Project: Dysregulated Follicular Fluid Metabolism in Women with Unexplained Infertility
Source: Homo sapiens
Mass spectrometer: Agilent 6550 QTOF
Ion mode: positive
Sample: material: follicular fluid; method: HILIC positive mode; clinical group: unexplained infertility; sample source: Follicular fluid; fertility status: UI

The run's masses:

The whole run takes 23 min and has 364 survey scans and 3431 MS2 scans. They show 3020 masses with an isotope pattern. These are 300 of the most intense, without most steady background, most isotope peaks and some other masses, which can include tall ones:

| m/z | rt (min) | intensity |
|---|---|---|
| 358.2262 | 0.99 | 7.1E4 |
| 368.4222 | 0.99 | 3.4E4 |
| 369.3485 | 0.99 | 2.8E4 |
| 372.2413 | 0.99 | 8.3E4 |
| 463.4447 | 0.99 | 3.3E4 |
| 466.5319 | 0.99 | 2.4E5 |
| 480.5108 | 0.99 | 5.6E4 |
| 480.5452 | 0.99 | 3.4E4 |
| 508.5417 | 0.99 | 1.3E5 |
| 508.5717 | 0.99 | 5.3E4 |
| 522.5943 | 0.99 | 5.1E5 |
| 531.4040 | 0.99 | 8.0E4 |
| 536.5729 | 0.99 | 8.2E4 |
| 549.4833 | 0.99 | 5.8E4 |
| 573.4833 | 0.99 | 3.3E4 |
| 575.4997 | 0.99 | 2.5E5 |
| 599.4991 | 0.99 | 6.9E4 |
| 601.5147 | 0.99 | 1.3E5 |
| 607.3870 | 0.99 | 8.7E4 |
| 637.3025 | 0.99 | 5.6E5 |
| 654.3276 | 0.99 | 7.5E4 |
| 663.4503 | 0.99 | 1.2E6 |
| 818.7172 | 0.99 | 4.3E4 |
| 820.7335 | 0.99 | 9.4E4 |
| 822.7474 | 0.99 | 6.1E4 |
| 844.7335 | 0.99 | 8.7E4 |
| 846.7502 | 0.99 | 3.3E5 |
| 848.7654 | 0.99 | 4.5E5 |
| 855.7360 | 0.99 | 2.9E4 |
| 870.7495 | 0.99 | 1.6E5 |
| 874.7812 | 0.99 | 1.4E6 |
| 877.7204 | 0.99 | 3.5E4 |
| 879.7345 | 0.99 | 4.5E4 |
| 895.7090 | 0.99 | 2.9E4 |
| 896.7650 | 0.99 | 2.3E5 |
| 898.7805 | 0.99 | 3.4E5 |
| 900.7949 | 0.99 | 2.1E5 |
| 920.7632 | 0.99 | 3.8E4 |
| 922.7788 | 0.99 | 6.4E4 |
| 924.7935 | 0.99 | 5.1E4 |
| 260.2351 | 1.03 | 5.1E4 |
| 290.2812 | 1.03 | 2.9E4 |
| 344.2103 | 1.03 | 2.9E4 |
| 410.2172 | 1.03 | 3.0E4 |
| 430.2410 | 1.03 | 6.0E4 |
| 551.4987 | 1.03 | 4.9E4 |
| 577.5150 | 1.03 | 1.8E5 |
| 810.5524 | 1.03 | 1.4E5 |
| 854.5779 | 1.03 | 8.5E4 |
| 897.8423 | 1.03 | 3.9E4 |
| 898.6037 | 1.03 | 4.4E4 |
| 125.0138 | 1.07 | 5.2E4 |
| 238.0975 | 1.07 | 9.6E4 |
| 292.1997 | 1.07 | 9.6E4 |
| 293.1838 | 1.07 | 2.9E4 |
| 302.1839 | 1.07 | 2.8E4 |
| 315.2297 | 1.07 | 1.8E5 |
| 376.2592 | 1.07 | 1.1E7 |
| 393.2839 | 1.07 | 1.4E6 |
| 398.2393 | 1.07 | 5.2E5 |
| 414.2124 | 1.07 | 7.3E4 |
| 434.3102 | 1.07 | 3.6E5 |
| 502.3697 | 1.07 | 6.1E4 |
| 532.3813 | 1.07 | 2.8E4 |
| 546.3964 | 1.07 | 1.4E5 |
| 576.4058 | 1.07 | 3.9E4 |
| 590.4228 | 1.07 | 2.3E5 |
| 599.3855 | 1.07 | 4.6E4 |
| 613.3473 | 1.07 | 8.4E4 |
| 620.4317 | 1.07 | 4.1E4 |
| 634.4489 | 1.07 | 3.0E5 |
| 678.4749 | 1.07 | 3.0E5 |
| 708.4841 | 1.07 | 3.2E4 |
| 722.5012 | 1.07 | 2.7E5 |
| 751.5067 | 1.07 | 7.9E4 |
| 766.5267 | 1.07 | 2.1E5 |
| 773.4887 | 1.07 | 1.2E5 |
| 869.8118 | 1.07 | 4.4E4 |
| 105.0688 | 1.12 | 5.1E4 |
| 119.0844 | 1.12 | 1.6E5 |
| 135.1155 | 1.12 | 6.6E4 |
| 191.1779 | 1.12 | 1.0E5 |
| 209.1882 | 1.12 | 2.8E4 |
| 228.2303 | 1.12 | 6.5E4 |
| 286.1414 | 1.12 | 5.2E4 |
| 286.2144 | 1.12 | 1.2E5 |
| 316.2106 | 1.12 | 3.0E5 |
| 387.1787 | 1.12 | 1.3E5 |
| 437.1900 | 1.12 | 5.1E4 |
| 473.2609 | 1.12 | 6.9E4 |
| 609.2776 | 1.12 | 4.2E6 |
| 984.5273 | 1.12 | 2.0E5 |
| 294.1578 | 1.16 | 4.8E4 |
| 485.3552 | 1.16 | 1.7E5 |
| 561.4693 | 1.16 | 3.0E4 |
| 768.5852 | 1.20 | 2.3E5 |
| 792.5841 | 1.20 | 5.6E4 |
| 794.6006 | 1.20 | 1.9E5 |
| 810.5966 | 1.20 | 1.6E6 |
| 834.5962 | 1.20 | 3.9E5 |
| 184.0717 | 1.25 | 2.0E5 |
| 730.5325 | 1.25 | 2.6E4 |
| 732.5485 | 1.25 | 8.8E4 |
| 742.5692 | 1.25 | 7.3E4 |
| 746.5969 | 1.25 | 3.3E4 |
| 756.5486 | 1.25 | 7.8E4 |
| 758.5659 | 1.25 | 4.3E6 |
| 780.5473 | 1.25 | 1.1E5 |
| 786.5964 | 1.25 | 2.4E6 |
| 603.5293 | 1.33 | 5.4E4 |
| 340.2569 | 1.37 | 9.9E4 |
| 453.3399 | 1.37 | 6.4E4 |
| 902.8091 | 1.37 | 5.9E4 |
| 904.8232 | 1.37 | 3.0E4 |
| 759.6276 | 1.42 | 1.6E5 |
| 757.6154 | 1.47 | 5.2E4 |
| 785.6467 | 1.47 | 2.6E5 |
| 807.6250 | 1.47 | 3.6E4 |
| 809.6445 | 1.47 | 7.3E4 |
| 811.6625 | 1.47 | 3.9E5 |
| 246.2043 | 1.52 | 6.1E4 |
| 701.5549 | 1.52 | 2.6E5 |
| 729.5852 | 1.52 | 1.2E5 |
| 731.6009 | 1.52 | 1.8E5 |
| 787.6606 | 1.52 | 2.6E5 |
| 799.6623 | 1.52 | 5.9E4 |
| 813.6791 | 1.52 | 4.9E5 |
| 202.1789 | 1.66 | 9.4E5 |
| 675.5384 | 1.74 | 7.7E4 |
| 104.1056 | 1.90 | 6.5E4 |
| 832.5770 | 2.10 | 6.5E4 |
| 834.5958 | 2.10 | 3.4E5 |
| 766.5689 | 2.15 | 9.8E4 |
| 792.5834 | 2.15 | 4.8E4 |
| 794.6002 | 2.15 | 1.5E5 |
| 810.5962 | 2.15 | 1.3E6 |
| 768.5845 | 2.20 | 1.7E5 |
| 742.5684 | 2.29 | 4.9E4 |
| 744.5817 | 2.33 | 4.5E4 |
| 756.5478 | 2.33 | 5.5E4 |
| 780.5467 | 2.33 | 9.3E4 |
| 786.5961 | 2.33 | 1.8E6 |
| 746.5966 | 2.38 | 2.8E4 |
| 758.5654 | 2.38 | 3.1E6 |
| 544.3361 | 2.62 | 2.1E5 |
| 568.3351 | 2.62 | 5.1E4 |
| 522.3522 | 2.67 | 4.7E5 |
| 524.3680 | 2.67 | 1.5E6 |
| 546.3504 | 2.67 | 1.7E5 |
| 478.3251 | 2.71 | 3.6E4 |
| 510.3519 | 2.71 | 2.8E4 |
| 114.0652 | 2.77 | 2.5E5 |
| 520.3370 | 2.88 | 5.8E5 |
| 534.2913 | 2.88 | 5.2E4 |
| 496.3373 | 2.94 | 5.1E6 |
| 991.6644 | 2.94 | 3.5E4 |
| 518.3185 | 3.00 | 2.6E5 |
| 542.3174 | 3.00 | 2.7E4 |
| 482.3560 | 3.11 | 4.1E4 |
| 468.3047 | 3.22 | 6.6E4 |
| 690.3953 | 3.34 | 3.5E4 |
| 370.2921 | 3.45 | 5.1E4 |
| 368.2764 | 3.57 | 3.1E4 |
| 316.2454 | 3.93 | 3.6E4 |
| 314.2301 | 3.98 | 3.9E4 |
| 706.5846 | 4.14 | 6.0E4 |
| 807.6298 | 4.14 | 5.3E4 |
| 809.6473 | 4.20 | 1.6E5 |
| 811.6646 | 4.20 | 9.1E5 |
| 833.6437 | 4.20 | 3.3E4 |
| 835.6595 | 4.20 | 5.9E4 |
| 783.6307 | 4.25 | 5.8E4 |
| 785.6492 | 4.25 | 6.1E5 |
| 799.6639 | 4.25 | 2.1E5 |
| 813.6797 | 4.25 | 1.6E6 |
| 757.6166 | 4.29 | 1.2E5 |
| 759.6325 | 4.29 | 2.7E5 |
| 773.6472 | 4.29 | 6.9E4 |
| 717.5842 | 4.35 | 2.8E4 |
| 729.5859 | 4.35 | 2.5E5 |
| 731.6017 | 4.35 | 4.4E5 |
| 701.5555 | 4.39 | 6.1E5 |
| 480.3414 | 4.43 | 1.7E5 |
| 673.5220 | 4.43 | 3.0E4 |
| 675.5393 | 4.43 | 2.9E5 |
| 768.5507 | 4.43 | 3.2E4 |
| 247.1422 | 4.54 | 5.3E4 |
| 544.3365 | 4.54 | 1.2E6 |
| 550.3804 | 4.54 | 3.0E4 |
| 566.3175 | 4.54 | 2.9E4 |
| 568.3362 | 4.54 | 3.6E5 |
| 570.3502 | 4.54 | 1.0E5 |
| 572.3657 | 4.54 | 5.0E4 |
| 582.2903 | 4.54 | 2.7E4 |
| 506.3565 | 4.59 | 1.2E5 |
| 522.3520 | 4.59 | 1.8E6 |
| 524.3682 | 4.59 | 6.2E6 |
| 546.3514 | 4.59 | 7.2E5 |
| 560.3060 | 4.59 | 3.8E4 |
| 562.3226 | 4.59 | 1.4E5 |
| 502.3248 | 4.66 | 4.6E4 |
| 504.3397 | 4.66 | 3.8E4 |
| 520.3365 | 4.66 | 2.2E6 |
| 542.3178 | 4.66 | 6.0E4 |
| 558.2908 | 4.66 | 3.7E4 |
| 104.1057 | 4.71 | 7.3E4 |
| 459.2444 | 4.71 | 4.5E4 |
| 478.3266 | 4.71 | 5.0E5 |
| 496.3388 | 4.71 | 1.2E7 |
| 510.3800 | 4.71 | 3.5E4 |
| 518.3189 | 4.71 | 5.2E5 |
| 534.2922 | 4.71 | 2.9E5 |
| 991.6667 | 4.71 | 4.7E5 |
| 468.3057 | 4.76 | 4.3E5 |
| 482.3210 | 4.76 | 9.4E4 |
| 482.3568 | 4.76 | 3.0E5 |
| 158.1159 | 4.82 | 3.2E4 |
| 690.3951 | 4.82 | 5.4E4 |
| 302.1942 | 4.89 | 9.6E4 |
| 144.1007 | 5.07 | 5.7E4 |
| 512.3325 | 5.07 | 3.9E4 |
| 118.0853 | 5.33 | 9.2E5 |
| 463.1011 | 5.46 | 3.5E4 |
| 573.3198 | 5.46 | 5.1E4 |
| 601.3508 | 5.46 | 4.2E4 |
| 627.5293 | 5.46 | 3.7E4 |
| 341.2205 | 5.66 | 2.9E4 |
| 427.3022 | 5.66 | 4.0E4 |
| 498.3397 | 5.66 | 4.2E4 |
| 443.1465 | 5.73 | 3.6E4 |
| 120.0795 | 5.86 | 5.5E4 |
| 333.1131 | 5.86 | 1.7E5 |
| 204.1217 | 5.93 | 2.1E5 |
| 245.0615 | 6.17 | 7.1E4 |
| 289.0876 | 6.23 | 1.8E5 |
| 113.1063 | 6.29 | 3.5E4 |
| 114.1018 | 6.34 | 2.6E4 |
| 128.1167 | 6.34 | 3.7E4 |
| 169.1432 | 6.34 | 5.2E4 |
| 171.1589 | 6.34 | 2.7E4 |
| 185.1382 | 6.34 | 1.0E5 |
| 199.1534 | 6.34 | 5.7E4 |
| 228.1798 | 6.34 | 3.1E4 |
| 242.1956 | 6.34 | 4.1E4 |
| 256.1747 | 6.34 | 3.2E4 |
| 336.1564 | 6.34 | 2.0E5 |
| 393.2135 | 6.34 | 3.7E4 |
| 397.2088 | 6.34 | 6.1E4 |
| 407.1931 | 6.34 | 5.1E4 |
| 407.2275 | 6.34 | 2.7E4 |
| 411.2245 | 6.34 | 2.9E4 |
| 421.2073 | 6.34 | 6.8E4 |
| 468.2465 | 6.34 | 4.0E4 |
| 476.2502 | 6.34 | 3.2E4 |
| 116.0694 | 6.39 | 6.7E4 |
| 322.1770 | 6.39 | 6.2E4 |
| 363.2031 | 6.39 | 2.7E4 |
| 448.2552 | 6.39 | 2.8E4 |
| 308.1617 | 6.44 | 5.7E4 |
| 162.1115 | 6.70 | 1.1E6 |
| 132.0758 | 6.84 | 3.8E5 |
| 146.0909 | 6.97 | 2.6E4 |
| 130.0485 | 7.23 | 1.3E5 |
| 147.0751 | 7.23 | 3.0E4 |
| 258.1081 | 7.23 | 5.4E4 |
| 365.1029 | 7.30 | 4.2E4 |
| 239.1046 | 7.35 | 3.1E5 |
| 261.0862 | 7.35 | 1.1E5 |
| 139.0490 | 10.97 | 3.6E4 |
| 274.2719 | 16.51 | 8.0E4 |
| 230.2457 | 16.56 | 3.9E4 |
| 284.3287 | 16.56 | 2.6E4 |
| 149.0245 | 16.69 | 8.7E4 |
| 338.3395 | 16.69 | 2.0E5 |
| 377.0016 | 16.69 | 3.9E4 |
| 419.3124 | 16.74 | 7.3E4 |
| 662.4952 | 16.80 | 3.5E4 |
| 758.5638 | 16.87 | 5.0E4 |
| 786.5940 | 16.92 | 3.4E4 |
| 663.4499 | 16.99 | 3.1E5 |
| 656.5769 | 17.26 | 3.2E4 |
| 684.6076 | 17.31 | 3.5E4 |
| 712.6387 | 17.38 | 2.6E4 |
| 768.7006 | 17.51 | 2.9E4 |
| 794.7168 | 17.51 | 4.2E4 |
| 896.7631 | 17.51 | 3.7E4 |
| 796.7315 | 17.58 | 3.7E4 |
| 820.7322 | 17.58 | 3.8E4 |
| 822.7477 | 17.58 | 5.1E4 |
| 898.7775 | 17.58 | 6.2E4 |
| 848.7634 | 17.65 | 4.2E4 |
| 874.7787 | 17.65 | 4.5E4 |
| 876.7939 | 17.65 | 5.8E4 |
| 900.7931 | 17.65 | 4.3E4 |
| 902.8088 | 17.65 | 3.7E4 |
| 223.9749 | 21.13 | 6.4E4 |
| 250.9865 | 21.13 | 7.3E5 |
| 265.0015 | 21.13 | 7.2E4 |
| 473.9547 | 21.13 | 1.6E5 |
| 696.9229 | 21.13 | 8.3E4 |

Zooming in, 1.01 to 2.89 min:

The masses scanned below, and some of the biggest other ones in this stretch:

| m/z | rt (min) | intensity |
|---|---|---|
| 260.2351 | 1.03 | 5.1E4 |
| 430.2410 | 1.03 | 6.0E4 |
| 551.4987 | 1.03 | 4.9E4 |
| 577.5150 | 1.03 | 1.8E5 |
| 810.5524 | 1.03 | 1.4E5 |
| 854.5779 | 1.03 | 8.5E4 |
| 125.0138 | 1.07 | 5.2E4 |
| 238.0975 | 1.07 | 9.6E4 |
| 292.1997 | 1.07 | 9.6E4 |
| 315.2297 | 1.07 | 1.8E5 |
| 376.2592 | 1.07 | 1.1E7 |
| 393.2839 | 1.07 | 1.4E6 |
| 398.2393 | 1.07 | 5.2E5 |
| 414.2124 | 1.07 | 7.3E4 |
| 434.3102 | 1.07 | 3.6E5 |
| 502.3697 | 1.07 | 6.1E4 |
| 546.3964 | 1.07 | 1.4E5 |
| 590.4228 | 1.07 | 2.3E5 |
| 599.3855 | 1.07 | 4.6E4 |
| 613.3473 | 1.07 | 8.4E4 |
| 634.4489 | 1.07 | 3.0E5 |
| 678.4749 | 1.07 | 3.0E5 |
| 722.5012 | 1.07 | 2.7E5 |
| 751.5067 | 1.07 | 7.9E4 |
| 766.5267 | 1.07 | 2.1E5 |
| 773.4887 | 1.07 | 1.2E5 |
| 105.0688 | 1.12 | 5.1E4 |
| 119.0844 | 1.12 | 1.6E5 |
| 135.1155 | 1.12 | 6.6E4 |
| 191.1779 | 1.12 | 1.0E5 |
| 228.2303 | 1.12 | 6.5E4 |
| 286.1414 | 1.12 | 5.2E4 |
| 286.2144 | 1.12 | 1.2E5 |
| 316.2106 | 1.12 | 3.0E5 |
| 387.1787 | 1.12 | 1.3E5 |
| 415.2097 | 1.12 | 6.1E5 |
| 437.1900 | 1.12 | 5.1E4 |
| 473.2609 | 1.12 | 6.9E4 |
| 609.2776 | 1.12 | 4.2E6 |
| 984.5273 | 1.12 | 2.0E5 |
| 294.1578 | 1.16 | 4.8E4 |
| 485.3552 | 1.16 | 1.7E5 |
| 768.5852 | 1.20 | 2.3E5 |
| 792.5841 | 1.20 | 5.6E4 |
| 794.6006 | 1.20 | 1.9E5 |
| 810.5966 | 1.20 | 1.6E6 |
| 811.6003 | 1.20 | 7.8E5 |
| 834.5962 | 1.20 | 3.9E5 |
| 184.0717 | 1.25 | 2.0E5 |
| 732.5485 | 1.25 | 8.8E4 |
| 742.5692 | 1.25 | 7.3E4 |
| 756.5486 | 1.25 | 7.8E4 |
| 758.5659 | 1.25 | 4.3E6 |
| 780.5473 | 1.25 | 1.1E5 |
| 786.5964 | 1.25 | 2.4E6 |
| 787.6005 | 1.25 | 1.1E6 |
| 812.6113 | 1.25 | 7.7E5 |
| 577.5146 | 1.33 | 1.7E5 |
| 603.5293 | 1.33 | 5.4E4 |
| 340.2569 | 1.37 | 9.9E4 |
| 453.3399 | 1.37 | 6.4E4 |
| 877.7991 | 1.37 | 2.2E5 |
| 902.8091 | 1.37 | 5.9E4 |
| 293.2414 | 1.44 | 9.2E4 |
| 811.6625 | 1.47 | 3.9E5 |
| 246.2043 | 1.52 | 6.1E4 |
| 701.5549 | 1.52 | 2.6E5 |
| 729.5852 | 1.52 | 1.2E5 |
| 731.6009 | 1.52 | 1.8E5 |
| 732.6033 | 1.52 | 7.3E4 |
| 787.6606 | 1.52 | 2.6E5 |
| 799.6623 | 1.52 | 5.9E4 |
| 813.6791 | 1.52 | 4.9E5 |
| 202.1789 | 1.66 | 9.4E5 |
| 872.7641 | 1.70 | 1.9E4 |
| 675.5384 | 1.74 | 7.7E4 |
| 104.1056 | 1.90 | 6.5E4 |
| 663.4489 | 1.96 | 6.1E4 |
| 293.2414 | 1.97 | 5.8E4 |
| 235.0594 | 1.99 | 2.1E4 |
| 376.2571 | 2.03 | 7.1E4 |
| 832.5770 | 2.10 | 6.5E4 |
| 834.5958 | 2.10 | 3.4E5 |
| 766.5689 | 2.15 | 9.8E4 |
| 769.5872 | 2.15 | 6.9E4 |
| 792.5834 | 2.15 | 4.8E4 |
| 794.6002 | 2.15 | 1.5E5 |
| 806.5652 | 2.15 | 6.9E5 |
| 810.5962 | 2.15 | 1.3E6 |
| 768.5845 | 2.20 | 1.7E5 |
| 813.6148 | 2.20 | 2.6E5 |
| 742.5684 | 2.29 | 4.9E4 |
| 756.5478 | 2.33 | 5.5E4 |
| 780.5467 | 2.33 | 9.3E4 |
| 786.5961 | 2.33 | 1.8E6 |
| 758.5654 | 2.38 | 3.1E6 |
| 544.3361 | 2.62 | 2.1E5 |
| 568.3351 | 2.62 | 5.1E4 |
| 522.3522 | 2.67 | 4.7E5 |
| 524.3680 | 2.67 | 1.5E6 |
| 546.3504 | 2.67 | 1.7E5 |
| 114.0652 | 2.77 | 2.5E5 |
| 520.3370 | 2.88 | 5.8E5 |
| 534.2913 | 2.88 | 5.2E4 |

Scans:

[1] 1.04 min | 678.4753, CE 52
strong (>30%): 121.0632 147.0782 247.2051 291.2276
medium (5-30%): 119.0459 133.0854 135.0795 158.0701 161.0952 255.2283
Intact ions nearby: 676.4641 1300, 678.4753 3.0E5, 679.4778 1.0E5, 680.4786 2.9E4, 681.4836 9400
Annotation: Low-mass fragments fit 158.0701 C9H8N3+, 135.0795 C9H11O+, 121.0632 C8H9O+.

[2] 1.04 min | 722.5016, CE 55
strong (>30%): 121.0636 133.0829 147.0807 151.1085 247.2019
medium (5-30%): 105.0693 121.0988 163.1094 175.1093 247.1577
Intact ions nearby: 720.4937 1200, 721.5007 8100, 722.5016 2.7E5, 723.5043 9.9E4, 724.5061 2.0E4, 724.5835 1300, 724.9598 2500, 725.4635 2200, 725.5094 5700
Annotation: Low-mass fragments fit 121.0636 C8H9O+, 105.0693 C8H9+.

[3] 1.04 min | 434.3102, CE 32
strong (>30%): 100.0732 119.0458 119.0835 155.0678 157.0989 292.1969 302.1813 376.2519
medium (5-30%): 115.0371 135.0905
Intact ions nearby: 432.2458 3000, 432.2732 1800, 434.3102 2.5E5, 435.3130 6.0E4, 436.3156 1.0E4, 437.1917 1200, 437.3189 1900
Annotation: Composition C23H40N5O3+; not identified further. This ion alone may not settle the call.

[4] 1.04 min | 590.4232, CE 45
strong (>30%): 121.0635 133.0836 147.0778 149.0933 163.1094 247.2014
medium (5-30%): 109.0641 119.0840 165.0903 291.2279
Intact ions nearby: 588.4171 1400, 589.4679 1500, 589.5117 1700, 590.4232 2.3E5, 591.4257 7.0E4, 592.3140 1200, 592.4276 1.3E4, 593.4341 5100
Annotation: Low-mass fragments fit 121.0635 C8H9O+, 119.0840 C9H11+, 109.0641 C7H9O+.

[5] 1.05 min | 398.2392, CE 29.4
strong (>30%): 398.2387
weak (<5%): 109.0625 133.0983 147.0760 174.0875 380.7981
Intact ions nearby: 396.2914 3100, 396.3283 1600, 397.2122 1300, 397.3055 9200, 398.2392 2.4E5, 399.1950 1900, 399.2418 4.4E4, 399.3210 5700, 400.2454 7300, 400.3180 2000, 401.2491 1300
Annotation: Tentatively CC(C)(C)C(=O)Nc1cc(NC(=O)C(C)(C)C)cc(NC(=O)C(C)(C)C)c1 (C21H33N3O3, [M+Na]+). (p = 0.61). Likely class: Benzene and substituted derivatives. This ion alone may not settle the call.
Peaks:
  109.0625 = C5H7N3+•
  174.0875 = C9H13NNaO+
  398.2387 = C21H33N3NaO3+ precursor

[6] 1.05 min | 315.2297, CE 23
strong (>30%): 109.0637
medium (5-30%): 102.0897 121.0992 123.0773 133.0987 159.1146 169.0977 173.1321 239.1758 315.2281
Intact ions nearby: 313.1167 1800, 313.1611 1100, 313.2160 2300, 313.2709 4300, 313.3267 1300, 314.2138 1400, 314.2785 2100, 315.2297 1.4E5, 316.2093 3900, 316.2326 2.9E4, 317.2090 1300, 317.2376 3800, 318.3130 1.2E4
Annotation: Likely progesterone, CC(=O)C1CCC2C3CCC4=CC(=O)CCC4(C)C3CCC12C (C21H30O2, [M+H]+). This scan alone may not settle the call. (p = 0.77).
Chance of each structure for C21H30O2 [M+H]+:
  progesterone, CC(=O)C1CCC2C3CCC4=CC(=O)CCC4(C)C3CCC12C (0.77)
  other (0.23)
Peaks:
  109.0637 = C7H9O+
  121.0992 = C9H13+
  159.1146 = C12H15+
  315.2281 = C21H31O2+ precursor

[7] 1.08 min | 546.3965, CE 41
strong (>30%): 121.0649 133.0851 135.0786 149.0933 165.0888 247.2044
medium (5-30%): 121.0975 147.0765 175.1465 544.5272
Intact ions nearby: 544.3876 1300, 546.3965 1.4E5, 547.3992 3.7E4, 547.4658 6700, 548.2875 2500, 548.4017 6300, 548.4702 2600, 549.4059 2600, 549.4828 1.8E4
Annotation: Low-mass fragments fit 133.0851 C6H13O3+.

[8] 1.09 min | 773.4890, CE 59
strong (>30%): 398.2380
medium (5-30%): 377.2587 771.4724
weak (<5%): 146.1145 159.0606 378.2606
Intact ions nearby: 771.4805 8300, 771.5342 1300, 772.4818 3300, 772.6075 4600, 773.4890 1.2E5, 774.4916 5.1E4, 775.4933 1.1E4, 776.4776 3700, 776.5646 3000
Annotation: Elutes with scan 5, and together they fit one molecule, C21H33N3O3, as [M+Na]+ there and [2M+Na]+ here. So this ion is probably C42H66N6NaO6+.
Peaks:
  398.2380 = C21H33N3NaO3+

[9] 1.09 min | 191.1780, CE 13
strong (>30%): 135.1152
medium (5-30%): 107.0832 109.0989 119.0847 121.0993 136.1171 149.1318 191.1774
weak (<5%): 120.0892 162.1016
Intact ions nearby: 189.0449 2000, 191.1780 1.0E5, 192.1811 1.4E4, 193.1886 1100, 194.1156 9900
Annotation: Composition C14H23+; not identified further. This scan alone may not settle the call. (p = 0.97).
Peaks:
  119.0847 = C9H11+ loss of C5H12
  121.0993 = C9H13+ loss of C5H10
  135.1152 = C10H15+ loss of C4H8
  149.1318 = C11H17+ loss of C3H6
  191.1774 = C14H23+ precursor

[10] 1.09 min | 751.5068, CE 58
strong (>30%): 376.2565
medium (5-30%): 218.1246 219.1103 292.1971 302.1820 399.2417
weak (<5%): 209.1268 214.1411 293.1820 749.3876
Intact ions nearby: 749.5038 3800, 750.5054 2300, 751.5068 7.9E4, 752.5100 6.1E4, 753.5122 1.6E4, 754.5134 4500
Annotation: Appears at about the same time as scan 5, and the two masses fit one molecule, C21H33N3O3, as [M+Na]+ there and [2M+H]+ here. The ion is then C42H67N6O6+.
Peaks:
  219.1103 = C12H15N2O2+
  302.1820 = C15H22N6O+•
  376.2565 = C21H34N3O3+

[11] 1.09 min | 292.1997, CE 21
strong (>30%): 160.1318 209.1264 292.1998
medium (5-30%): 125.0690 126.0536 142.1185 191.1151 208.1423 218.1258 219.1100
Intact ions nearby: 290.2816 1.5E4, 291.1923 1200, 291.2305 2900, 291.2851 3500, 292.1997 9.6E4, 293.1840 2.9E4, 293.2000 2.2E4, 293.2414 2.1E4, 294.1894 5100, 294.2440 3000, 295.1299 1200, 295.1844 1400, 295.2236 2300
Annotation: Tentative composition C16H26N3O2+. May be an in-source fragment. (p = 0.53).
Peaks:
  125.0690 = C6H9N2O+
  126.0536 = C6H8NO2+
  160.1318 = C8H18NO2+
  191.1151 = C11H15N2O+
  208.1423 = C11H18N3O+ loss of C5H8O
  209.1264 = C11H17N2O2+ loss of C5H9N
  218.1258 = C12H16N3O+ loss of C4H10O
  219.1100 = C12H15N2O2+ loss of C4H11N
  292.1998 = C16H26N3O2+ precursor

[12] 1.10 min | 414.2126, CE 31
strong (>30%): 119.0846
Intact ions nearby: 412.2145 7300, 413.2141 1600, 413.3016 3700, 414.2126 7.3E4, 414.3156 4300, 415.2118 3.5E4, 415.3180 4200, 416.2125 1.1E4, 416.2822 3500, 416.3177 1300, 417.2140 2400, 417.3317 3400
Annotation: Elutes with scan 5, and the two masses fit one molecule, C21H33N3O3, as [M+Na]+ there and [M+K]+ here. Tentatively CC(C)(C)C(=O)Nc1cc(NC(=O)C(C)(C)C)cc(NC(=O)C(C)(C)C)c1 (C21H33N3O3, [M+K]+). (p = 0.61). Likely class: Benzene and substituted derivatives. This ion alone may not settle the call.
Peaks:
  119.0846 = C9H11+

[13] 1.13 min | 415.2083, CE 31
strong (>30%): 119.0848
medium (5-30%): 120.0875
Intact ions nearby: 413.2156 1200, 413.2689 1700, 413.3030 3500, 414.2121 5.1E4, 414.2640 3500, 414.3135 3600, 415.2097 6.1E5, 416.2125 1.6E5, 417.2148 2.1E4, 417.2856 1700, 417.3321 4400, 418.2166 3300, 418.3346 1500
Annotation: Tentative composition C24H31O6+. (p = 0.77).
Chance of each structure:
  Schizandrin, COc1cc2c(c(OC)c1OC)-c1c(cc(OC)c(OC)c1OC)CC(C)(O)C(C)C2 as [M+H-H2O]+ (0.27)
  Dimethyldibenzylidene sorbitol, Cc1ccc(C2OC3COC(c4ccc(C)c(C)c4)OC3C(C(O)CO)O2)cc1C as [M+H]+ (0.04)
  other (0.69)
Peaks:
  119.0848 = C9H11+

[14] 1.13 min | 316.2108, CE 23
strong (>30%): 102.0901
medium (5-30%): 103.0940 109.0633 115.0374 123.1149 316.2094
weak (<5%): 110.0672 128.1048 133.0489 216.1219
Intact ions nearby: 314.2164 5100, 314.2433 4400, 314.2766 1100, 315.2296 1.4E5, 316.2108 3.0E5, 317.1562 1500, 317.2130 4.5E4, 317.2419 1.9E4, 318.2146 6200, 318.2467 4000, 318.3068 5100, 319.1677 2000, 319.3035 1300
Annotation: Likely formula C16H29NO5 ([M+H]+, ion C16H30NO5+). (p = 0.87).
Chance of each structure for C16H29NO5 [M+H]+:
  COC(=O)CCC(=O)OCCN1C(C)(C)CC(O)CC1(C)C (0.06)
  CC1(C)CC(OC(=O)CCCC(=O)O)CC(C)(C)N1CCO (in silico) (0.03)
  COC(=O)CCC(=O)OC1CC(C)(C)N(CCO)C(C)(C)C1 (in silico) (0.03)
  other (0.88)
Peaks:
  102.0901 = C5H12NO+
  109.0633 = C7H9O+
  115.0374 = C5H7O3+
  123.1149 = C9H15+
  128.1048 = C7H14NO+
  216.1219 = C10H18NO4+
  316.2094 = C16H30NO5+ precursor

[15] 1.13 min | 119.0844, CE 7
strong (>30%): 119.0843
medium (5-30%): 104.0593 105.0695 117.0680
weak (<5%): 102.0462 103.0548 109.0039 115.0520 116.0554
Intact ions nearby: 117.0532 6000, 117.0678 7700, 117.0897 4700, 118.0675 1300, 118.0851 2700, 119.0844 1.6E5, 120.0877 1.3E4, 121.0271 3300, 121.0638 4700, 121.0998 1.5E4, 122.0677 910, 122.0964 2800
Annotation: Elutes with scan 9, which has this ion among its fragments, so it may be a piece formed before the scan. Going by this scan only: Composition C9H11+; not identified further. This scan alone may not settle the call.

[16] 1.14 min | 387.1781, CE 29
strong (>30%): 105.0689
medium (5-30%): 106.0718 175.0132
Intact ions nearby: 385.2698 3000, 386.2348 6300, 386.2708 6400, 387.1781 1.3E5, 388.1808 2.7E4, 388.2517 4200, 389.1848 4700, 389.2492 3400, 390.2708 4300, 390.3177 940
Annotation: Tentatively Cc1ccc(C2OC3COC(c4ccc(C)cc4)OC3C(C(O)CO)O2)cc1 or a related isomer (C22H26O6, [M+H]+). (p = 0.52).
Chance of each structure for C22H26O6 [M+H]+:
  Cc1ccc(C2OC3COC(c4ccc(C)cc4)OC3C(C(O)CO)O2)cc1 (0.39)
  Cc1ccccc1C1OC2COC(c3ccccc3C)OC2C(C(O)CO)O1 (0.03)
  other (0.58)
Peaks:
  105.0689 = C8H9+

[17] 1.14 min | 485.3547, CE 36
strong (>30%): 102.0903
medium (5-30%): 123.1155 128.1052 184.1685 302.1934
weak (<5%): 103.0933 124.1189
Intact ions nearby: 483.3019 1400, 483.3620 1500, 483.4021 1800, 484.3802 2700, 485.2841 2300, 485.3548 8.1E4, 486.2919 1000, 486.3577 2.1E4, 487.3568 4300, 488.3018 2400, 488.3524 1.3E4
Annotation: Tentatively CC1(C)CC(OC(=O)CCC(=O)OC2CC(C)(C)N(CCO)C(C)(C)C2)CC(C)(C)N1CCO or a related isomer (C26H48N2O6, [M+H]+). (p = 0.53).
Chance of each structure for C26H48N2O6 [M+H]+:
  CC1(C)CC(OC(=O)CCC(=O)OC2CC(C)(C)N(CCO)C(C)(C)C2)CC(C)(C)N1CCO (0.42)
  CCON1C(C)(C)CC(OC(=O)CCC(=O)OC2CC(C)(C)N(OCC)C(C)(C)C2)CC1(C)C (0.04)
  other (0.54)
Peaks:
  102.0903 = C5H12NO+
  123.1155 = C9H15+
  128.1052 = C7H14NO+
  184.1685 = C11H22NO+
  302.1934 = C15H28NO5+

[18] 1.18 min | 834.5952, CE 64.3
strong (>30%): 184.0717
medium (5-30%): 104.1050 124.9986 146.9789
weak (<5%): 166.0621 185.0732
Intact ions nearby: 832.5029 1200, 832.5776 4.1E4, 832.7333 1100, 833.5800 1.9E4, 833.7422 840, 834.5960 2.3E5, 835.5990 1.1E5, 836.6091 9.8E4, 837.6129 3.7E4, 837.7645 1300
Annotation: Likely the lipid PC 40:6 (C48H84NO8P, [M+H]+). (p = 0.85).
Peaks:
  104.1050 = C5H14NO+
  124.9986 = C2H6O4P+
  184.0717 = C5H15NO4P+

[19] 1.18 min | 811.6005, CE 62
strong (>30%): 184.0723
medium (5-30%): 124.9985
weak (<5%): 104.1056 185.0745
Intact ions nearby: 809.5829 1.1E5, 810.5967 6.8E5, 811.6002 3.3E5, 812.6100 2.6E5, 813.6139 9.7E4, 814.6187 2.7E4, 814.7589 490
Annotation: Likely the lipid PC 38:4 (C46H84NO8P, [M+H]+). What was isolated is the M+1 isotope of that ion. (p = 0.81)

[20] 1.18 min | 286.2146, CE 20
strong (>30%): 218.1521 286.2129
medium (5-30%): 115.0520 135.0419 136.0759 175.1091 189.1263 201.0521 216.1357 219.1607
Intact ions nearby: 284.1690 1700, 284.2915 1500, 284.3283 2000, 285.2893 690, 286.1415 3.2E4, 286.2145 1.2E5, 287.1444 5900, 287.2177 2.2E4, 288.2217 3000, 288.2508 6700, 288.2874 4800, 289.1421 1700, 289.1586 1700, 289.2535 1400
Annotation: Likely Pentazocine, CC(C)=CCN1CCC2(C)c3cc(O)ccc3CC1C2C (C19H27NO, [M+H]+). (p = 0.75).
Chance of each structure for C19H27NO [M+H]+:
  Pentazocine, CC(C)=CCN1CCC2(C)c3cc(O)ccc3CC1C2C (0.75)
  CC(C)=CCN1CCC2(C)c3cc(O)ccc3CCC2C1 (0.04)
  CC(C)=CCN1CC(C)C2(C)CC1Cc1ccc(O)cc12 (0.04)
  other (0.17)
Peaks:
  175.1091 = C12H15O+
  189.1263 = C13H17O+ loss of C6H11N
  216.1357 = C14H18NO+ from *N1CCC2(C)c3cc(O)ccc3CC1C2C
  218.1521 = C14H20NO+ from *N1CCC2(C)c3cc(O)ccc3CC1C2C
  286.2129 = C19H28NO+ precursor

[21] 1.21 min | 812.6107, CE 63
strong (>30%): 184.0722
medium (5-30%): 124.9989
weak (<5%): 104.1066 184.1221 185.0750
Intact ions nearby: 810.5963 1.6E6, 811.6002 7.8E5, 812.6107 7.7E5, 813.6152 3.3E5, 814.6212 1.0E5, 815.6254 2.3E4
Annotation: PC 38:3, C46H86NO8P, [M+H]+; phosphatidylcholine by its class-specific fragments. Sum composition; the individual chains are not resolved.
Peaks:
  124.9989 = C2H6O4P+
  184.0722 = C5H15NO4P+

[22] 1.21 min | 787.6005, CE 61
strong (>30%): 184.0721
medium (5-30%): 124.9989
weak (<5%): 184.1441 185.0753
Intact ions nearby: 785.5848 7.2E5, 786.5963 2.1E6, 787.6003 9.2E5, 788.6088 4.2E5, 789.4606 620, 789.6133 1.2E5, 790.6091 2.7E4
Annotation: Tentative composition C44H85NO8P+. What was isolated is the M+1 isotope of that ion. (p = 0.73)

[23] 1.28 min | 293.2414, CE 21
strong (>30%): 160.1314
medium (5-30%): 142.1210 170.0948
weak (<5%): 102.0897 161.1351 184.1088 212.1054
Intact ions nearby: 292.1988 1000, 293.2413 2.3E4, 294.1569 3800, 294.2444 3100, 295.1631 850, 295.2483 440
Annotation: Tentatively Edetol, CC(O)CN(CCN(CC(C)O)CC(C)O)CC(C)O (C14H32N2O4, [M+H]+). This spectrum alone may not be enough to confirm it. (p = 0.61).
Chance of each structure for C14H32N2O4 [M+H]+:
  Edetol, CC(O)CN(CCN(CC(C)O)CC(C)O)CC(C)O (0.61)
  other (0.39)
Peaks:
  102.0897 = C5H12NO+
  142.1210 = C8H16NO+
  160.1314 = C8H18NO2+

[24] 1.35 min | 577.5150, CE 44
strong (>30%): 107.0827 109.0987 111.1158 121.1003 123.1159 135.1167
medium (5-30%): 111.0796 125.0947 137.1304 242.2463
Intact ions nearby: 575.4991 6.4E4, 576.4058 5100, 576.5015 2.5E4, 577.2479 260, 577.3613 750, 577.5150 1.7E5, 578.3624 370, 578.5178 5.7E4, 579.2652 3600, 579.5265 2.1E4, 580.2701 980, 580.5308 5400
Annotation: Tentative composition C37H69O4+. This scan alone may not settle the call.

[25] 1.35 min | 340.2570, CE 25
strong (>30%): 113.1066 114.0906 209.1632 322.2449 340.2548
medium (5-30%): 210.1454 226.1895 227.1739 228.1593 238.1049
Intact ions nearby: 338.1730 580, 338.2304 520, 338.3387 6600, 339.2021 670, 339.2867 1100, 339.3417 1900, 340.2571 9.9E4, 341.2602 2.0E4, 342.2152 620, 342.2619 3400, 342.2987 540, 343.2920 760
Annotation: Tentatively O=C1CCCCCNC(=O)CCCCCNC(=O)CCCCCN1 or a related isomer (C18H33N3O3, [M+H]+). (p = 0.52). Likely class: Lactams.
Chance of each structure for C18H33N3O3 [M+H]+:
  O=C1CCCCCNC(=O)CCCCCNC(=O)CCCCCN1 (0.42)
  other (0.58)
Peaks:
  113.1066 = C6H13N2+
  114.0906 = C6H12NO+
  209.1632 = C12H21N2O+
  226.1895 = C12H24N3O+
  227.1739 = C12H23N2O2+
  322.2449 = C18H32N3O2+ loss of H2O
  340.2548 = C18H34N3O3+ precursor

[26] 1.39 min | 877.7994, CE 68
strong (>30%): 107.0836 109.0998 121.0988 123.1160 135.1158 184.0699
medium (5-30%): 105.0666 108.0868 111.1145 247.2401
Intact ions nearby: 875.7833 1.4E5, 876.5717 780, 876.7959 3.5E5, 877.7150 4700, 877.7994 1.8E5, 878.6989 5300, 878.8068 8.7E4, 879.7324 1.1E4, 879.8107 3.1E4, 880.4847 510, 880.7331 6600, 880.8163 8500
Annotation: Low-mass fragments fit 135.1158 C10H15+, 123.1160 C9H15+, 109.0998 C8H13+.

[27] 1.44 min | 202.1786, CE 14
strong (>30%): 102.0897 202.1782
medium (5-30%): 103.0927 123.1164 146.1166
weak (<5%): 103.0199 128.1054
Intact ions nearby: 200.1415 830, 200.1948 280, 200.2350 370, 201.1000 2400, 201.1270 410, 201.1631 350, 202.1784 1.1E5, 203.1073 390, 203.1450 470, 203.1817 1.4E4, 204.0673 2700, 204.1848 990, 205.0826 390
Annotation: Likely 4-Hydroxy-1-(2-hydroxyethyl)-2,2,6,6-tetramethylpiperidine, CC1(C)CC(O)CC(C)(C)N1CCO (C11H23NO2, [M+H]+). (p = 0.71).
Chance of each structure for C11H23NO2 [M+H]+:
  4-Hydroxy-1-(2-hydroxyethyl)-2,2,6,6-tetramethylpiperidine, CC1(C)CC(O)CC(C)(C)N1CCO (0.71)
  1-(2-hydroxyethyl)-2,2,5,6-tetramethylpiperidin-4-ol, CC1C(O)CC(C)(C)N(CCO)C1C (0.03)
  other (0.26)
Peaks:
  102.0897 = C5H12NO+
  123.1164 = C9H15+
  146.1166 = C7H16NO2+ loss of C4H8
  202.1782 = C11H24NO2+ precursor

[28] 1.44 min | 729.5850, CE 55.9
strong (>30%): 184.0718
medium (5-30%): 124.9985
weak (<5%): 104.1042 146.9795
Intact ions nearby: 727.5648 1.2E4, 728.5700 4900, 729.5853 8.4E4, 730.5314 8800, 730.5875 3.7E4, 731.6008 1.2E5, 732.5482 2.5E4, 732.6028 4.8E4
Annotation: Likely formula C41H81N2O6P ([M+H]+, ion C41H82N2O6P+). (p = 0.99).
Peaks:
  124.9985 = C2H6O4P+
  184.0718 = C5H15NO4P+

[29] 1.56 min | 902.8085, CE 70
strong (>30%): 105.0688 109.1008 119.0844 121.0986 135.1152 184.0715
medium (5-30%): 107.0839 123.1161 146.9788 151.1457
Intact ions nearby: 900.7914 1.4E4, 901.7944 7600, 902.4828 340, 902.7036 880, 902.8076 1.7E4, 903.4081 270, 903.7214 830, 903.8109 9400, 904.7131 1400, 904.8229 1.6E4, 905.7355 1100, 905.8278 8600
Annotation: Low-mass fragments fit 135.1152 C10H15+, 123.1161 C9H15+, 119.0844 C9H11+, 105.0688 C8H9+.

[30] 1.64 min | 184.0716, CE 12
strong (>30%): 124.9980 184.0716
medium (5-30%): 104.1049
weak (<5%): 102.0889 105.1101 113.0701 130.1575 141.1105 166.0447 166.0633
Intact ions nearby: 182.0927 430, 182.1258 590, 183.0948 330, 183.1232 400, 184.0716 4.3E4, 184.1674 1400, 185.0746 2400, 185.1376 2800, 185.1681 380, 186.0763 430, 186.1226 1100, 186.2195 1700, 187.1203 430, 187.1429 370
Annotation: This mass peaks at the same time as that of scan 18, which has this ion among its fragments, so it may be a piece broken off in the ion source. Without that clue: Composition C5H15NO4P+; not identified further. This scan alone may not settle the call. (p = 0.98).
Peaks:
  124.9980 = C2H6O4P+ loss of C3H9N
  184.0716 = C5H15NO4P+ precursor

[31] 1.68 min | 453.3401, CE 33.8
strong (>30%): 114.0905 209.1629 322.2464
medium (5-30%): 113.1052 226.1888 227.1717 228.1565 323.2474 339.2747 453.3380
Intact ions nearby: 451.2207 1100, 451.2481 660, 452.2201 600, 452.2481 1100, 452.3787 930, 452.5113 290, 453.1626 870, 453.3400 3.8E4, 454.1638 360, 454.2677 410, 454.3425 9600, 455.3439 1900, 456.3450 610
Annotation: Ranked ion formulas (unconfirmed): C24H45N4O4+ 0.33. Low-mass fragments fit 114.0905 C6H12NO+.

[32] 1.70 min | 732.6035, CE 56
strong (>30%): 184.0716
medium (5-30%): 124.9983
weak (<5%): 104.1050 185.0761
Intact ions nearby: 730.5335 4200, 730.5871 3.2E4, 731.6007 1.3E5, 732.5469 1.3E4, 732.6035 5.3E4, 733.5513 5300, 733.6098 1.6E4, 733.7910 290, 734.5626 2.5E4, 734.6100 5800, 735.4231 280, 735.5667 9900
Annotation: Composition C41H84N2O6P+; not identified further. (p = 0.98) Likely class: Sphingolipids. What was isolated is the M+1 isotope of that ion.

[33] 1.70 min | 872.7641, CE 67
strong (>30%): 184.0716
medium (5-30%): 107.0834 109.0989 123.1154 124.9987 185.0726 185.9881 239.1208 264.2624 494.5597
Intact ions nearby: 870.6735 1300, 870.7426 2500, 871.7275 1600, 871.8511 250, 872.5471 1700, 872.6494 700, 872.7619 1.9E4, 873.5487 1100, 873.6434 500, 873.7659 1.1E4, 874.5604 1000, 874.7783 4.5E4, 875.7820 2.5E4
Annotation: Low-mass fragments fit 123.1154 C9H15+.

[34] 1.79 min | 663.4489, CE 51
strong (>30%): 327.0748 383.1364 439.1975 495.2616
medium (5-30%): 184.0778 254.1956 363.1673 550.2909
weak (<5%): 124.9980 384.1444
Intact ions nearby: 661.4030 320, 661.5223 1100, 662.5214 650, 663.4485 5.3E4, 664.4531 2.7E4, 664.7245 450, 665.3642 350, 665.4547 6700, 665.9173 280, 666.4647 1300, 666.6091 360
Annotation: Composition C42H64O4P+; not identified further. (p = 1.00).
Peaks:
  124.9980 = C2H6O4P+
  327.0748 = C18H16O4P+
  383.1364 = C22H24O4P+
  495.2616 = C30H40O4P+

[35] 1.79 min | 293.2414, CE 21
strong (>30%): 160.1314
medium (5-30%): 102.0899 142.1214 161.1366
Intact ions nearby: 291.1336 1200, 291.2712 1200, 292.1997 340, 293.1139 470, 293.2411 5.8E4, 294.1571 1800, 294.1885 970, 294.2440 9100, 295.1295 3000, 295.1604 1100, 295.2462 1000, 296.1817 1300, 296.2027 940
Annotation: Tentatively Edetol, CC(O)CN(CCN(CC(C)O)CC(C)O)CC(C)O (C14H32N2O4, [M+H]+). (p = 0.53). Likely class: Organonitrogen compounds.
Chance of each structure for C14H32N2O4 [M+H]+:
  Edetol, CC(O)CN(CCN(CC(C)O)CC(C)O)CC(C)O (0.53)
  other (0.47)
Peaks:
  102.0899 = C5H12NO+
  142.1214 = C8H16NO+
  160.1314 = C8H18NO2+

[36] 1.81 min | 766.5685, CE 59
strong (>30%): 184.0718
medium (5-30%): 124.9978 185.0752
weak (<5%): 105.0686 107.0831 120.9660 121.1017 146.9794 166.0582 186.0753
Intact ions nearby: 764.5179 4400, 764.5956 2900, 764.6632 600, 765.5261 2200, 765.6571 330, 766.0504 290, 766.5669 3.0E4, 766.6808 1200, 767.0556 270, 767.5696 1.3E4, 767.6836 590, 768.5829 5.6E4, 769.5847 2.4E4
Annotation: Tentative composition C44H81NO7P+. This ion alone may not settle the call. (p = 0.76).
Peaks:
  124.9978 = C2H6O4P+
  184.0718 = C5H15NO4P+

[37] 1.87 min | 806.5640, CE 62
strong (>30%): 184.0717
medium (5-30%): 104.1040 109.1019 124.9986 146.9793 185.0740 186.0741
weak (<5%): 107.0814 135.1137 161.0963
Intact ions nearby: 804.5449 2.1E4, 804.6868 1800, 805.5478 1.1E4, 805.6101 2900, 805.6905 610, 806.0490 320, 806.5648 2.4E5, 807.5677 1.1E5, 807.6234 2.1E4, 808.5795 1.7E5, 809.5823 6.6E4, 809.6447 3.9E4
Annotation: Tentative composition C44H82NNaO8P+. (p = 0.87) Likely class: Glycerophospholipids. This ion alone may not settle the call.

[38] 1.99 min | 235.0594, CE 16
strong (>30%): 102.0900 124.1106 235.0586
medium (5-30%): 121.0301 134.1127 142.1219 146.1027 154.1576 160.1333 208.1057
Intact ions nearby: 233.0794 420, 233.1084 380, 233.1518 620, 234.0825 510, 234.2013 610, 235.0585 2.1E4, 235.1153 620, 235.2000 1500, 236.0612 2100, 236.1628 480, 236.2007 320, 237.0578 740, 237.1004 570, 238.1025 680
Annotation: Low-mass fragments fit 102.0900 C5H12NO+.

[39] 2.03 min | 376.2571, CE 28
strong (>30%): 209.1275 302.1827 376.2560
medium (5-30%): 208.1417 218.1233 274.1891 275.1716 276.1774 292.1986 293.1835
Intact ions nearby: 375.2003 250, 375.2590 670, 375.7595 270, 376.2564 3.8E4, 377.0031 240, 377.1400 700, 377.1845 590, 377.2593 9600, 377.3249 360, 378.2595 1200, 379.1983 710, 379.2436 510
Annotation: Tentatively CC(C)(C)C(=O)Nc1cc(NC(=O)C(C)(C)C)cc(NC(=O)C(C)(C)C)c1 or a related isomer (C21H33N3O3, [M+H]+). (p = 0.52). Likely class: Benzene and substituted derivatives.
Chance of each structure for C21H33N3O3 [M+H]+:
  CC(C)(C)C(=O)Nc1cc(NC(=O)C(C)(C)C)cc(NC(=O)C(C)(C)C)c1 (0.39)
  other (0.61)
Peaks:
  208.1417 = C11H18N3O+
  274.1891 = C16H24N3O+
  292.1986 = C16H26N3O2+ loss of C5H8O
  293.1835 = C16H25N2O3+ loss of C5H9N
  302.1827 = C17H24N3O2+ loss of C4H10O
  376.2560 = C21H34N3O3+ precursor

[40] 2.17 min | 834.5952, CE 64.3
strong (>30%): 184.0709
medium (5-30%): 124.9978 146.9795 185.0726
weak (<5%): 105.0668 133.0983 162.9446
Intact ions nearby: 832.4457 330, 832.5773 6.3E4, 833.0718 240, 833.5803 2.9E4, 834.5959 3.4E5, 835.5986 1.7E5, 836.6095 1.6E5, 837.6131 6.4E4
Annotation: Lipid PC 40:6 (C48H84NO8P, [M+H]+); chains and positions are not fixed. This scan alone may not settle the call. (p = 0.91).
Peaks:
  124.9978 = C2H6O4P+
  184.0709 = C5H15NO4P+

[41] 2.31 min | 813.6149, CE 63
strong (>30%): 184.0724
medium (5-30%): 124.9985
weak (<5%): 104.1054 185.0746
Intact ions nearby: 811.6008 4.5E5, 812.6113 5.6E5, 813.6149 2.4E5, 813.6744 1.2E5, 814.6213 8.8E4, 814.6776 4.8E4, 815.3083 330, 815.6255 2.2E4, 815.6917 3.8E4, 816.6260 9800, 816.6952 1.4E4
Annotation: Lipid PC 38:3 (C46H86NO8P, [M+H]+); chains and positions are not fixed. What was isolated is the M+1 isotope of that ion. (p = 0.93)

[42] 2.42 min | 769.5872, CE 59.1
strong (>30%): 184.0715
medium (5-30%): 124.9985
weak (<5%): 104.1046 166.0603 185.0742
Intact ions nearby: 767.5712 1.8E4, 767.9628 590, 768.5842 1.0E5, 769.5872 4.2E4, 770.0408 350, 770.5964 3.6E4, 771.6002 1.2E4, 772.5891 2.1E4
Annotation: Likely the lipid PC O-36:4 (C44H82NO7P, [M+H]+). What was isolated is the M+1 isotope of that ion. (p = 0.79)

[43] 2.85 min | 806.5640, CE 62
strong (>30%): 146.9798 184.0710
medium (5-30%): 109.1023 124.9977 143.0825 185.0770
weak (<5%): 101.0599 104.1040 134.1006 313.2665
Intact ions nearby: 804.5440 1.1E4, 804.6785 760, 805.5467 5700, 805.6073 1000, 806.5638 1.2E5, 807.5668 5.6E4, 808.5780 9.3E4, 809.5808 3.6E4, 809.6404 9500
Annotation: Likely formula C46H80NO8P ([M+H]+, ion C46H81NO8P+). This scan alone may not settle the call. (p = 0.88).
Peaks:
  124.9977 = C2H6O4P+
  184.0710 = C5H15NO4P+

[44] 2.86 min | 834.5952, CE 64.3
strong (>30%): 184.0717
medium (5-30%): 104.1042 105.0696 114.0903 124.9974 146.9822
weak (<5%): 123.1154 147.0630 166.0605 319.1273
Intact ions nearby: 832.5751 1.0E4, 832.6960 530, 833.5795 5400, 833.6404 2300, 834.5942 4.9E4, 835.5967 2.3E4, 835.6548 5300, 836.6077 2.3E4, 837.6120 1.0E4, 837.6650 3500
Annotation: Likely the lipid PC 40:6 (C48H84NO8P, [M+H]+). (p = 0.82).
Peaks:
  105.0696 = C8H9+
  114.0903 = C6H12NO+
  146.9822 = C4H4O4P+
  147.0630 = C6H11O4+
  184.0717 = C5H15NO4P+

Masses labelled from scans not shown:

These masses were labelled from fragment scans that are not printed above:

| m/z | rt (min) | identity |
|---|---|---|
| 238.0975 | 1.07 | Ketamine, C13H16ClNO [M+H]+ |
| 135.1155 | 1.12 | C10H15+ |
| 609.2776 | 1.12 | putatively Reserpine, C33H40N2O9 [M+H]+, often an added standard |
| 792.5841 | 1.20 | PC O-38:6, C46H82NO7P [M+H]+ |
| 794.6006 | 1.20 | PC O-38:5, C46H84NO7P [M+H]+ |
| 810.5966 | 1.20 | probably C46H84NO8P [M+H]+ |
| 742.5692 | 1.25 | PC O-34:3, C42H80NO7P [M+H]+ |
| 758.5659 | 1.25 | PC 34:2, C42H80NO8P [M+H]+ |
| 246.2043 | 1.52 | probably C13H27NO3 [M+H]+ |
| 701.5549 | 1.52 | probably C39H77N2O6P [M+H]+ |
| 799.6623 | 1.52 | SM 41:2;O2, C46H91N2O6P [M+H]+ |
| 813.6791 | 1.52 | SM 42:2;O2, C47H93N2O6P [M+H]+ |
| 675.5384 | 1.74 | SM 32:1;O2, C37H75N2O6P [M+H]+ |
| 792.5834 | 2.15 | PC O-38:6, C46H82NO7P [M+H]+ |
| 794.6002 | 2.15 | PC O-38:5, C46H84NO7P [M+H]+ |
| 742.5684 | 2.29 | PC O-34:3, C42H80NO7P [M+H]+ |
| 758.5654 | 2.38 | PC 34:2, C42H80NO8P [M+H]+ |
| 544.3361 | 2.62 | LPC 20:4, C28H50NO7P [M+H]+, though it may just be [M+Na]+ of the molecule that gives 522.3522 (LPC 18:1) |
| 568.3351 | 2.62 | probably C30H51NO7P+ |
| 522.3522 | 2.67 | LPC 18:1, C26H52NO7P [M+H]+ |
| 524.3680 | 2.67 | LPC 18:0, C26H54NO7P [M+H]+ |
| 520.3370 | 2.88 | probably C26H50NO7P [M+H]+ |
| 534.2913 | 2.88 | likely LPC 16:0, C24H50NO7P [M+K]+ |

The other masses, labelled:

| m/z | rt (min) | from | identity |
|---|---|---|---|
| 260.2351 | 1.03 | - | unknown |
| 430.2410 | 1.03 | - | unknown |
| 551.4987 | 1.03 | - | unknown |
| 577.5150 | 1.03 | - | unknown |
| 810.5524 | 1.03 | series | probably a PEG-type polymer or detergent, one of a series 44.026 Da apart in neutral mass |
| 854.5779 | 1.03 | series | probably a PEG-type polymer or detergent, one of a series 44.026 Da apart in neutral mass |
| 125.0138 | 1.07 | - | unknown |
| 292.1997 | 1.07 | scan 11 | tentatively C16H26N3O2+ |
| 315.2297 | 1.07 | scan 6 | likely progesterone, C21H30O2 [M+H]+ |
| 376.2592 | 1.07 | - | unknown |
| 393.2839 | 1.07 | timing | probably [M+NH4]+ of the molecule that gives 398.2393 (C21H33N3O3), usually a lab contaminant |
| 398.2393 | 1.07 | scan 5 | tentatively CC(C)(C)C(=O)Nc1cc(NC(=O)C(C)(C)C)cc(NC(=O)C(C)(C)C)c1, C21H33N3O3 [M+Na]+, usually a lab contaminant |
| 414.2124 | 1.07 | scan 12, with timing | probably [M+K]+ of the molecule that gives 398.2393 (C21H33N3O3), usually a lab contaminant |
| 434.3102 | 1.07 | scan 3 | probably C23H40N5O3+ |
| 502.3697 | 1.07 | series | probably a PEG-type polymer or detergent, one of a series 44.026 Da apart in neutral mass |
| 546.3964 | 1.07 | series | probably a PEG-type polymer or detergent, one of a series 44.026 Da apart in neutral mass |
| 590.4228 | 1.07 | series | probably a PEG-type polymer or detergent, one of a series 44.026 Da apart in neutral mass |
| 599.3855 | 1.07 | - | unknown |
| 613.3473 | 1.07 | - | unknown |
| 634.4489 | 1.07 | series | probably a PEG-type polymer or detergent, one of a series 44.026 Da apart in neutral mass |
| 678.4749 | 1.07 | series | probably a PEG-type polymer or detergent, one of a series 44.026 Da apart in neutral mass |
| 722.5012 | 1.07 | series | probably a PEG-type polymer or detergent, one of a series 44.026 Da apart in neutral mass |
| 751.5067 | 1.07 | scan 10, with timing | probably [2M+H]+ of the molecule that gives 398.2393 (C21H33N3O3), usually a lab contaminant |
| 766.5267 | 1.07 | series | probably a PEG-type polymer or detergent, one of a series 44.026 Da apart in neutral mass |
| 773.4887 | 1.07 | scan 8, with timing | probably [2M+Na]+ of the molecule that gives 398.2393 (C21H33N3O3), usually a lab contaminant |
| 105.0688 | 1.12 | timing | probably an in-source fragment of the molecule that gives 387.1787 (C22H26O6) |
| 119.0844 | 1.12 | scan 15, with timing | C9H11+, probably an in-source fragment of the molecule that gives 415.2097 (tentatively C24H31O6+) |
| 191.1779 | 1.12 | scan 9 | probably C14H23+ |
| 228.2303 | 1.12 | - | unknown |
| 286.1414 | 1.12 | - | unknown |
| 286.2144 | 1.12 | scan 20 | likely Pentazocine, C19H27NO [M+H]+ |
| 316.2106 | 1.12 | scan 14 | probably C16H29NO5 [M+H]+ |
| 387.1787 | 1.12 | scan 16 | tentatively Cc1ccc(C2OC3COC(c4ccc(C)cc4)OC3C(C(O)CO)O2)cc1 or an isomer, C22H26O6 [M+H]+ |
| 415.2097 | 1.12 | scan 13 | tentatively C24H31O6+ |
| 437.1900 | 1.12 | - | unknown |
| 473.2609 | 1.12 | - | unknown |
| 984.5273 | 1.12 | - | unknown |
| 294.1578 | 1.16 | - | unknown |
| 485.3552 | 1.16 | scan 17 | tentatively CC1(C)CC(OC(=O)CCC(=O)OC2CC(C)(C)N(CCO)C(C)(C)C2)CC(C)(C)N1CCO or an isomer, C26H48N2O6 [M+H]+, usually a lab contaminant |
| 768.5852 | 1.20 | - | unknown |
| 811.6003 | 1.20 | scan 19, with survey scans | probably an isotope peak of 810.5966 |
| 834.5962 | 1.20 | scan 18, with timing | likely PC 40:6, C48H84NO8P [M+H]+, though it may just be [M+Na]+ of the molecule that gives 812.6113 (PC 38:3) |
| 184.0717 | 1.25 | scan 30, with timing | C5H15NO4P+, probably an in-source fragment of the molecule that gives 812.6113 (PC 38:3) |
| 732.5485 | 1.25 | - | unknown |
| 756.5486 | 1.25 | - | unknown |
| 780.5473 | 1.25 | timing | probably [M+Na]+ of the molecule that gives 758.5659 (PC 34:2) |
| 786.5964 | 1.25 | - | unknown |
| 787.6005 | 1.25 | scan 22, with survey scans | probably an isotope peak of 786.5964 |
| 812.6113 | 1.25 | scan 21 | PC 38:3, C46H86NO8P [M+H]+ |
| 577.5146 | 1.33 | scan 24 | tentatively C37H69O4+ |
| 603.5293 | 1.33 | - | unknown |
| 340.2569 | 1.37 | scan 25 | tentatively O=C1CCCCCNC(=O)CCCCCNC(=O)CCCCCN1 or an isomer, C18H33N3O3 [M+H]+, usually a lab contaminant |
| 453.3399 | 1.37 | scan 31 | unknown |
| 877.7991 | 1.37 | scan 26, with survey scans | probably an isotope peak of 876.7958 |
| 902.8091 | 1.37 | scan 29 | unknown |
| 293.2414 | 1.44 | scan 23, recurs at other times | tentatively Edetol, C14H32N2O4 [M+H]+, usually a lab contaminant (perhaps background, or a peak's tail) |
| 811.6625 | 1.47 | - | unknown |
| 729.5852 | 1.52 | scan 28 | probably C41H81N2O6P [M+H]+ |
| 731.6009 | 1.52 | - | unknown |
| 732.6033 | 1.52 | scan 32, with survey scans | probably an isotope peak of 731.6009 |
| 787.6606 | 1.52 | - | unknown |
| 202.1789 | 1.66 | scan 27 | likely 4-Hydroxy-1-(2-hydroxyethyl)-2,2,6,6-tetramethylpiperidine, C11H23NO2 [M+H]+, usually a lab contaminant |
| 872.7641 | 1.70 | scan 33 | unknown |
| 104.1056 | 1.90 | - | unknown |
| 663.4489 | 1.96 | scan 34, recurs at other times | C42H64O4P+ (perhaps background, or a peak's tail) |
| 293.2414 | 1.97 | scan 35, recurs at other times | tentatively Edetol, C14H32N2O4 [M+H]+, usually a lab contaminant (perhaps background, or a peak's tail) |
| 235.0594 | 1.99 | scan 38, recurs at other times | unknown (perhaps background, or a peak's tail) |
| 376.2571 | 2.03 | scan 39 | tentatively CC(C)(C)C(=O)Nc1cc(NC(=O)C(C)(C)C)cc(NC(=O)C(C)(C)C)c1 or an isomer, C21H33N3O3 [M+H]+, usually a lab contaminant |
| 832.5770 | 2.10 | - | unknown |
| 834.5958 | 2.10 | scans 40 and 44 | likely PC 40:6, C48H84NO8P [M+H]+ |
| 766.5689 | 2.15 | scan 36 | tentatively C44H81NO7P+ |
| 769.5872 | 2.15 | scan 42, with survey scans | probably an isotope peak of 768.5845 |
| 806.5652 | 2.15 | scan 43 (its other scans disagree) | probably C46H80NO8P [M+H]+ |
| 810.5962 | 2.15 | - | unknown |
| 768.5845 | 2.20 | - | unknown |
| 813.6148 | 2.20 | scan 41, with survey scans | probably an isotope peak of 812.6113 |
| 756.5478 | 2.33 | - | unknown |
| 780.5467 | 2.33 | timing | probably [M+Na]+ of the molecule that gives 758.5654 (PC 34:2) |
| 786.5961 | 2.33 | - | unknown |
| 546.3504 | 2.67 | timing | probably [M+Na]+ of the molecule that gives 524.3680 (LPC 18:0) |
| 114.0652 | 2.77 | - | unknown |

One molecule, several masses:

- At 1.07 min, 5 masses probably come from one molecule, tentatively CC(C)(C)C(=O)Nc1cc(NC(=O)C(C)(C)C)cc(NC(=O)C(C)(C)C)c1 (C21H33N3O3), usually a lab contaminant: 398.2393 [M+Na]+, 393.2839 [M+NH4]+, 414.2124 [M+K]+, 751.5067 [2M+H]+ and 773.4887 [2M+Na]+.
- At 1.12 min, 2 masses probably come from one molecule, tentatively Cc1ccc(C2OC3COC(c4ccc(C)cc4)OC3C(C(O)CO)O2)cc1 or an isomer (C22H26O6): 387.1787 [M+H]+ and 105.0688 fragment.
- At 1.25 min, 2 masses probably come from one molecule, PC 38:3 (C46H86NO8P): 812.6113 [M+H]+ and 184.0717 fragment.
- At 1.25 min, 2 masses probably come from one molecule, PC 34:2 (C42H80NO8P): 758.5659 [M+H]+ and 780.5473 [M+Na]+.
- At 2.38 min, 2 masses probably come from one molecule, PC 34:2 (C42H80NO8P): 758.5654 [M+H]+ and 780.5467 [M+Na]+.
- At 2.67 min, 2 masses probably come from one molecule, LPC 18:0 (C26H54NO7P): 524.3680 [M+H]+ and 546.3504 [M+Na]+.